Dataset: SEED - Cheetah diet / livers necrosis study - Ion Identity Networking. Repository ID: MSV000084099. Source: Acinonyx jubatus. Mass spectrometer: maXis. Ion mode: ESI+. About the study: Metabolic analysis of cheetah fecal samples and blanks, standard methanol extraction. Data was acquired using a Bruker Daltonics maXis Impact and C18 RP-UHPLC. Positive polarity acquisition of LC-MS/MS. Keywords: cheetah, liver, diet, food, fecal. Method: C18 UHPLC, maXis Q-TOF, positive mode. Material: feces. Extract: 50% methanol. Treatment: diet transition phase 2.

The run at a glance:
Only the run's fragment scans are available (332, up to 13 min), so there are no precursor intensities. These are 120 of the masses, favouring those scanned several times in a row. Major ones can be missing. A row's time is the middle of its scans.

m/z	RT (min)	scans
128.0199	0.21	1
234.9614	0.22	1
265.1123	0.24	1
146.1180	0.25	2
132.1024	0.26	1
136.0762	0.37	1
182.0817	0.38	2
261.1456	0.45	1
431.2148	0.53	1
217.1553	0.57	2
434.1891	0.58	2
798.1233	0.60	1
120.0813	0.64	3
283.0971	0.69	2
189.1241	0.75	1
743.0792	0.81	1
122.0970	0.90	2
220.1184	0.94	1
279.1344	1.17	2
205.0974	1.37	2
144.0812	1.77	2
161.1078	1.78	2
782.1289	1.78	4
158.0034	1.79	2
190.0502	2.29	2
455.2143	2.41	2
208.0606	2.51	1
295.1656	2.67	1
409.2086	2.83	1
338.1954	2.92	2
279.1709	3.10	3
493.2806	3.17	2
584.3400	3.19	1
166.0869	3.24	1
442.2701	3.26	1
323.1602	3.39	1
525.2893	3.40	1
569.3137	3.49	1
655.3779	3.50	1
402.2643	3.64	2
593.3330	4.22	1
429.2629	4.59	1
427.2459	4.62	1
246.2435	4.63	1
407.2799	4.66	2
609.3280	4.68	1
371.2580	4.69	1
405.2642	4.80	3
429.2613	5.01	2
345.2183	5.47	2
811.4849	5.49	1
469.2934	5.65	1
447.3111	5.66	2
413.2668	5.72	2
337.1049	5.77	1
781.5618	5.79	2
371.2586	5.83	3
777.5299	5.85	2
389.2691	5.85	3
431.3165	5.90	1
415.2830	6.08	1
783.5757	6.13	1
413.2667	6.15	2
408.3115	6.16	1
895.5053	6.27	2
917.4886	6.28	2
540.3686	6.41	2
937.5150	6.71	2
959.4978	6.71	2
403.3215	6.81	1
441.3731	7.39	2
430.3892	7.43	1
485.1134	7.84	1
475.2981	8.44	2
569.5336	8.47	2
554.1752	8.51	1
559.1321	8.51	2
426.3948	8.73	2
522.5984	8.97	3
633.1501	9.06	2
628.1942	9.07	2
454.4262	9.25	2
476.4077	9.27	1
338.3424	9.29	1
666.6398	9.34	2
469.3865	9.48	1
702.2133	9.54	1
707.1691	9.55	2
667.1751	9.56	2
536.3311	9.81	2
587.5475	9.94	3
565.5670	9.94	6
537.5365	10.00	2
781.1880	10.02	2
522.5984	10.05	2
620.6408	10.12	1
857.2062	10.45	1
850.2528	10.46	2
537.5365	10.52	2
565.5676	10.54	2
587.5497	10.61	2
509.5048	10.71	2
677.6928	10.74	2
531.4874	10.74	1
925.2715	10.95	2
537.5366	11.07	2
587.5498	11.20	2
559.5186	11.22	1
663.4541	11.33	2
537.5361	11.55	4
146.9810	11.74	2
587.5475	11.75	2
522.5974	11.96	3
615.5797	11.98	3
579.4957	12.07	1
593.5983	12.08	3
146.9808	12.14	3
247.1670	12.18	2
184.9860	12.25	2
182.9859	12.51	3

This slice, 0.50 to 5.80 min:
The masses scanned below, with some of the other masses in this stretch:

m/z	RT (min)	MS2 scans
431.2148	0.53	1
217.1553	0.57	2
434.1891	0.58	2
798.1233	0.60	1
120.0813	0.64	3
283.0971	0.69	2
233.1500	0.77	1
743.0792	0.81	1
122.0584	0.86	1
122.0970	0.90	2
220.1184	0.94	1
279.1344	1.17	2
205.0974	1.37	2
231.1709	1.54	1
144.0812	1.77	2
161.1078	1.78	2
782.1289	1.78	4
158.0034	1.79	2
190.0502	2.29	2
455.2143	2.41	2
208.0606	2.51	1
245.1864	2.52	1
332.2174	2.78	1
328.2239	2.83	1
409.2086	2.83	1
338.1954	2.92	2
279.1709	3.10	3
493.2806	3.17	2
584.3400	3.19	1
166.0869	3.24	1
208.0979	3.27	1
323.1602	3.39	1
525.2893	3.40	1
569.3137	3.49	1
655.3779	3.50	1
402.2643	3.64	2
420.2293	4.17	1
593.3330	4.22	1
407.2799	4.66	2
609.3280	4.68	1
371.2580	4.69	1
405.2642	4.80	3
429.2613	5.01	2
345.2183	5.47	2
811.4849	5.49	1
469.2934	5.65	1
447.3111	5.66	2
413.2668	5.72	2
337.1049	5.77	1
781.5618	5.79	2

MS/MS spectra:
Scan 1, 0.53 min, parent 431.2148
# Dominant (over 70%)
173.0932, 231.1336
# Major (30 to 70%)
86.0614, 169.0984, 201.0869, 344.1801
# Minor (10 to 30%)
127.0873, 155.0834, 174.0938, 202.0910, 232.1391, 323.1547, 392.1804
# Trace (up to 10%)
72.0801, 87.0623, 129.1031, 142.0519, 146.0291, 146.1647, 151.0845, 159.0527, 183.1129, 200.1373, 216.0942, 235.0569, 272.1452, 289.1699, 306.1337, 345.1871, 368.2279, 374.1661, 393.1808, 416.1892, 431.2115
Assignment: C18H31N4O8+; most likely C18H30N4O8 as [M+H]+. No structure assigned. This scan alone may not settle the call. Estimated probability 0.91.
Peak formulas, by exact mass: 86.0614 C4H8NO+ | 127.0873 C6H11N2O+ | 129.1031 C6H13N2O+ | 159.0527 C4H7N4O3+ | 169.0984 C8H13N2O2+ | 173.0932 C7H13N2O3+ | 183.1129 C9H15N2O2+ | 201.0869 C8H13N2O4+ | 235.0569 C7H11N2O7+ (loss of C11H20N2O) | 272.1452 C8H22N3O7+ (loss of C10H9NO) | 306.1337 C16H20NO5+ | 431.2115 C18H31N4O8+ (precursor)
Candidates for C18H30N4O8 [M+H]+, with the chance of each: 0.18 CC(C)C(NC(=O)C1CC(O)CN1C(=O)C1CC(O)CN1C(=O)C(N)CO)C(=O)O (in silico) | 0.82 other

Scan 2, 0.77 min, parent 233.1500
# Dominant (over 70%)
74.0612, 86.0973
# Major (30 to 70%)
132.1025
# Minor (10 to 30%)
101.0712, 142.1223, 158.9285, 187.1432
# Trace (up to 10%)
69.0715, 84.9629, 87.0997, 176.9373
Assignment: C10H21N2O4+; most likely C10H20N2O4 as [M+H]+. No structure assigned. Estimated probability 0.93. Class: Carboxylic acids and derivatives. This scan alone may not settle the call.
Peak formulas, by exact mass: 74.0612 C3H8NO+ (loss of C7H13NO3) | 86.0973 C5H12N+ (loss of C5H9NO4) | 101.0712 C4H9N2O+ (loss of C6H12O3) | 132.1025 C6H14NO2+ (loss of C4H7NO2) | 142.1223 C8H16NO+ (loss of C2H5NO3)

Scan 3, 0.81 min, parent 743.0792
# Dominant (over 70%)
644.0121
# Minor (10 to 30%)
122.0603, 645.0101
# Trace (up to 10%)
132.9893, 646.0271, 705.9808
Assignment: Formula candidates: C19H28N4O25P+ 0.22.

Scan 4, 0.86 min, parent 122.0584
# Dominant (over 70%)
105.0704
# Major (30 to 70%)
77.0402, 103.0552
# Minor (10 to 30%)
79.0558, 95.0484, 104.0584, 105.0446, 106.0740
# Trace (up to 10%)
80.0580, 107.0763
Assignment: Mass differences fit HCN to 95.0484.

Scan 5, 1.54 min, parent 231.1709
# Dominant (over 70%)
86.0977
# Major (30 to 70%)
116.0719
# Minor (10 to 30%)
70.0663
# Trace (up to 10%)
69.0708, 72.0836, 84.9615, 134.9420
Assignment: C11H23N2O3+; most likely C11H22N2O3 as [M+H]+. No structure assigned. Estimated probability 0.90. Class: Carboxylic acids and derivatives. This scan alone may not settle the call.
Peak formulas, by exact mass: 69.0708 C5H9+ (loss of C6H14N2O3) | 70.0663 C4H8N+ (loss of C7H15NO3) | 86.0977 C5H12N+ (loss of C6H11NO3) | 116.0719 C5H10NO2+ (loss of C6H13NO)

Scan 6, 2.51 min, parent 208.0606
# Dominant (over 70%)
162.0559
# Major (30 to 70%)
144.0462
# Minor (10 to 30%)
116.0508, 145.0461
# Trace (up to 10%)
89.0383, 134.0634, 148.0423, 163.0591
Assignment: Tentative composition C10H10NO4+. This ion alone may not settle the call. Estimated probability 0.89.
Peak formulas, by exact mass: 89.0383 C7H5+ (loss of C3H5NO4) | 116.0508 C8H6N+ (loss of C2H4O4) | 162.0559 C9H8NO2+ (loss of CH2O2)

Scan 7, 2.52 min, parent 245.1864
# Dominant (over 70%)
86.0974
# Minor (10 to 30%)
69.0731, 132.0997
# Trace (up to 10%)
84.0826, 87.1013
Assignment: Tentatively H-Leu-Ile-OH, CCC(C)C(NC(=O)C(N)CC(C)C)C(=O)O or a related isomer (C12H24N2O3, [M+H]+). Estimated probability 0.54. Class: Carboxylic acids and derivatives. This scan alone may not settle the call.
Peak formulas, by exact mass: 86.0974 C5H12N+ (loss of C7H13NO3)

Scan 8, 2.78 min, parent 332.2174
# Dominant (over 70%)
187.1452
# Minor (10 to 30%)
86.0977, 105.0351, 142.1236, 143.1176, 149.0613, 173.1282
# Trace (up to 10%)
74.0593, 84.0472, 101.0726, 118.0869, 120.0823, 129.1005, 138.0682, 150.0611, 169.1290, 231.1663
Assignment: C15H30N3O5+; most likely C15H29N3O5 as [M+H]+. No structure assigned. This scan alone may not settle the call. Estimated probability 0.75.
Peak formulas, by exact mass: 86.0977 C5H12N+ | 118.0869 C5H12NO2+ | 142.1236 C8H16NO+ (loss of C7H14N2O4) | 143.1176 C7H15N2O+ (loss of C8H15NO4) | 149.0613 C9H9O2+ | 187.1452 C9H19N2O2+ (loss of C6H11NO3)
Candidates for C15H29N3O5 [M+H]+, with the chance of each: 0.09 Thr-Ile-Val, CCC(C)C(NC(=O)C(N)C(C)O)C(=O)NC(C(=O)O)C(C)C | 0.04 Thr-Leu-Val, CC(C)CC(NC(=O)C(N)C(C)O)C(=O)NC(C(=O)O)C(C)C | 0.87 other

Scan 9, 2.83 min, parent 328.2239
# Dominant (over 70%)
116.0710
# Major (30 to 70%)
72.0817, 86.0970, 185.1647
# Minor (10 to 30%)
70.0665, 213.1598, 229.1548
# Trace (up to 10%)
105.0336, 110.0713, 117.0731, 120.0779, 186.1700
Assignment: C16H30N3O4+; most likely C16H29N3O4 as [M+H]+. No structure assigned. Estimated probability 0.99. Class: Carboxylic acids and derivatives.
Peak formulas, by exact mass: 72.0817 C4H10N+ | 86.0970 C5H12N+ | 105.0336 C7H5O+ | 110.0713 C5H8N3+ | 116.0710 C5H10NO2+ | 120.0779 C3H10N3O2+ | 185.1647 C10H21N2O+ (loss of C6H9NO3) | 213.1598 C11H21N2O2+ (loss of C5H9NO2) | 229.1548 C11H21N2O3+ (loss of C5H9NO)
Candidates for C16H29N3O4 [M+H]+, with the chance of each: 0.10 Ile-Val-Pro, CCC(C)C(N)C(=O)NC(C(=O)N1CCCC1C(=O)O)C(C)C | 0.08 Val-Ile-Pro, CCC(C)C(NC(=O)C(N)C(C)C)C(=O)N1CCCC1C(=O)O | 0.06 Leu-Val-Pro, CC(C)CC(N)C(=O)NC(C(=O)N1CCCC1C(=O)O)C(C)C | 0.04 Val-Leu-Pro, CC(C)CC(NC(=O)C(N)C(C)C)C(=O)N1CCCC1C(=O)O | 0.72 other

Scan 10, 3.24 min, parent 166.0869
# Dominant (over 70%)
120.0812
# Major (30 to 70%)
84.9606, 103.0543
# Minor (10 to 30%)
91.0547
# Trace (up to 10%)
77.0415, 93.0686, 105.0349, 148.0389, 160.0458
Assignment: [M+H]+ of C9H11NO2; probably Phenylalanine, NC(Cc1ccccc1)C(=O)O or a near isomer. Estimated probability 0.72. Class: Carboxylic acids and derivatives.
Peak formulas, by exact mass: 91.0547 C7H7+ (loss of C2H5NO2) | 103.0543 C8H7+ (loss of CH5NO2) | 105.0349 C7H5O+ (loss of C2H7NO) | 120.0812 C8H10N+ (loss of CH2O2)
Candidates for C9H11NO2 [M+H]+, with the chance of each: 0.46 Phenylalanine, NC(Cc1ccccc1)C(=O)O | 0.54 other

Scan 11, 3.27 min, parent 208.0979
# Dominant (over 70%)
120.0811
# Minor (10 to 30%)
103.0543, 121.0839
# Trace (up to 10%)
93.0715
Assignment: Likely N-acetylphenylalanine, CC(=O)NC(Cc1ccccc1)C(=O)O (C11H13NO3, [M+H]+). Estimated probability 0.90. Class: Carboxylic acids and derivatives.
Peak formulas, by exact mass: 103.0543 C8H7+ (loss of C3H7NO3) | 120.0811 C8H10N+ phenylalanine immonium
Candidates for C11H13NO3 [M+H]+, with the chance of each: 0.90 N-acetylphenylalanine, CC(=O)NC(Cc1ccccc1)C(=O)O | 0.10 other

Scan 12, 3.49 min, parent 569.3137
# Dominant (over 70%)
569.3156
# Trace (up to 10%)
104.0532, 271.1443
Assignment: Tentative composition C24H50NaO13+. This ion alone may not settle the call.

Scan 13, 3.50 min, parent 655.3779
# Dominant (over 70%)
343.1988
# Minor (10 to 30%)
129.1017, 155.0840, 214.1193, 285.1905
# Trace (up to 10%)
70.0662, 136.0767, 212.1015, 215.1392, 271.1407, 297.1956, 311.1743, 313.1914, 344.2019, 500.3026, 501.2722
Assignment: By mass alone: 136.0767 C8H10NO+, 70.0662 C4H8N+.

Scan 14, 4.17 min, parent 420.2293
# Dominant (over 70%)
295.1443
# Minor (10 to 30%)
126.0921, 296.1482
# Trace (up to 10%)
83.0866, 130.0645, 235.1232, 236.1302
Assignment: Tentative composition C25H30N3O3+. Estimated probability 0.71.
Peak formulas, by exact mass: 126.0921 C7H12NO+ | 236.1302 C13H18NO3+ (loss of C12H12N2) | 295.1443 C18H19N2O2+ (loss of C7H11NO)

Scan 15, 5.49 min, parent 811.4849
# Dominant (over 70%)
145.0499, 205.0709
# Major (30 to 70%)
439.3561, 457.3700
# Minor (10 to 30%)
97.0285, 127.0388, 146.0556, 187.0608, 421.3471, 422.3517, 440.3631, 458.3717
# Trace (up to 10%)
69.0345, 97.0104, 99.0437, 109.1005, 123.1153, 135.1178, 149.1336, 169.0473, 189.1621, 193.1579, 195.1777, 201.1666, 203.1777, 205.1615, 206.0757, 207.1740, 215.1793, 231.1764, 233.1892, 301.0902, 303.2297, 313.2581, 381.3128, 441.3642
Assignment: C43H71O14+; most likely C43H70O14 as [M+H]+. No structure assigned. This scan alone may not settle the call. Estimated probability 0.90.
Peak formulas, by exact mass: 69.0345 C4H5O+ | 97.0285 C5H5O2+ | 127.0388 C6H7O3+ | 135.1178 C10H15+ | 145.0499 C6H9O4+ | 149.1336 C11H17+ | 187.0608 C8H11O5+ | 205.0709 C8H13O6+ | 215.1793 C16H23+ | 231.1764 C16H23O+ | 421.3471 C30H45O+ | 457.3700 C30H49O3+

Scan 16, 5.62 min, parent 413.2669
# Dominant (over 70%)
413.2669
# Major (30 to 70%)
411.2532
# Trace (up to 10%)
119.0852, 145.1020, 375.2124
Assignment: The ion is C24H38NaO4+.

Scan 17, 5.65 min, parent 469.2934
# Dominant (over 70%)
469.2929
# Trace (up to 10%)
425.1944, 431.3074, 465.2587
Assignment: The ion is C27H42NaO5+. This ion alone may not settle the call.

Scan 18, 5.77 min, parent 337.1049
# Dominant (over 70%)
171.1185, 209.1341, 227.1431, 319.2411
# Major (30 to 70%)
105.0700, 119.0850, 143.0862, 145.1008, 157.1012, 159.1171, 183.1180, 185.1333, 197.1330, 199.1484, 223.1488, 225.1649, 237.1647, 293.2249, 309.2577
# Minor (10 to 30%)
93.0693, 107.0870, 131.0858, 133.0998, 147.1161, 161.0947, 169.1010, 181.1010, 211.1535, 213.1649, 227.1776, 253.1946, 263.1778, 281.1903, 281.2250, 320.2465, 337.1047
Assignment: By mass alone: 169.1010 C13H13+, 159.1171 C12H15+, 157.1012 C12H13+, 143.0862 C11H11+, 131.0858 C10H11+, 105.0700 C8H9+.

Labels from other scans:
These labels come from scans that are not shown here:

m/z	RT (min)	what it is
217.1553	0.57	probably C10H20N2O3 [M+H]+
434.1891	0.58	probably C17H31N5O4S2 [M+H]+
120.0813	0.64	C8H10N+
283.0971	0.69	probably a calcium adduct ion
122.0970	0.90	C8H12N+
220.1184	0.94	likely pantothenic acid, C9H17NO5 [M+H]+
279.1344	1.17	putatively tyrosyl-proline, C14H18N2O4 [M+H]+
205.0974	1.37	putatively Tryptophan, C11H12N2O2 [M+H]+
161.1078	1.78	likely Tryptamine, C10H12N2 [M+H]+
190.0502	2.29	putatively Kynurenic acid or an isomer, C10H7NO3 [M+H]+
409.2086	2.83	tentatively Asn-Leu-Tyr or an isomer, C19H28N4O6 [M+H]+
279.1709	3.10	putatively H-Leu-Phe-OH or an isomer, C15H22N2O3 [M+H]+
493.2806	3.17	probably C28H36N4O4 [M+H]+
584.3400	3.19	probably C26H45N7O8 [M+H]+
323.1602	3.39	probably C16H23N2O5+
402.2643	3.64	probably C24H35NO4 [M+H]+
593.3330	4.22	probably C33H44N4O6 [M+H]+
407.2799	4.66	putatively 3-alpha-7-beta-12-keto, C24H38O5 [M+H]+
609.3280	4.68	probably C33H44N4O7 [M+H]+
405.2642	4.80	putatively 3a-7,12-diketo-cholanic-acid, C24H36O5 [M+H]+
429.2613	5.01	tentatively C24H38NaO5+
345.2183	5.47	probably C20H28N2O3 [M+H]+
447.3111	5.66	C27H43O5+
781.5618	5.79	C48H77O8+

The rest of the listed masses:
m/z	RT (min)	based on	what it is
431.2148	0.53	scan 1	probably C18H30N4O8 [M+H]+
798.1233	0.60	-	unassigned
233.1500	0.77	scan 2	probably C10H20N2O4 [M+H]+
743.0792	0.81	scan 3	unassigned
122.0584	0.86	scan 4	unassigned
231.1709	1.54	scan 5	probably C11H22N2O3 [M+H]+
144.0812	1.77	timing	probably [M+H-NH3]+ of the molecule that gives 161.1078 (likely Tryptamine)
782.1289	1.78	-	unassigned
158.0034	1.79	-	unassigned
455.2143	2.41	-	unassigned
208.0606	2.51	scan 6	tentatively C10H10NO4+
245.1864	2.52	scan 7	tentatively H-Leu-Ile-OH or an isomer, C12H24N2O3 [M+H]+
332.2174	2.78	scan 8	probably C15H29N3O5 [M+H]+
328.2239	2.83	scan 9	probably C16H29N3O4 [M+H]+
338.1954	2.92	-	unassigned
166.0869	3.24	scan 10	likely Phenylalanine or an isomer, C9H11NO2 [M+H]+
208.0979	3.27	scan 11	likely N-acetylphenylalanine, C11H13NO3 [M+H]+
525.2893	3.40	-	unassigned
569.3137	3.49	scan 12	tentatively C24H50NaO13+
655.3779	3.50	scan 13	unassigned
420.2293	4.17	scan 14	tentatively C25H30N3O3+
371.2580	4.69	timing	probably [M+H-2H2O]+ of the molecule that gives 407.2799 (putatively 3-alpha-7-beta-12-keto)
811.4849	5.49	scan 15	probably C43H70O14 [M+H]+
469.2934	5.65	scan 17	probably C27H42NaO5+
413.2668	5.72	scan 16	probably C24H38NaO4+
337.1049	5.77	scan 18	unassigned

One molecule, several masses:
- At 1.78 min, 2 masses probably come from one molecule, likely Tryptamine (C10H12N2): 161.1078 [M+H]+ and 144.0812 [M+H-NH3]+.
- At 4.66 min, 2 masses probably come from one molecule, putatively 3-alpha-7-beta-12-keto (C24H38O5): 407.2799 [M+H]+ and 371.2580 [M+H-2H2O]+.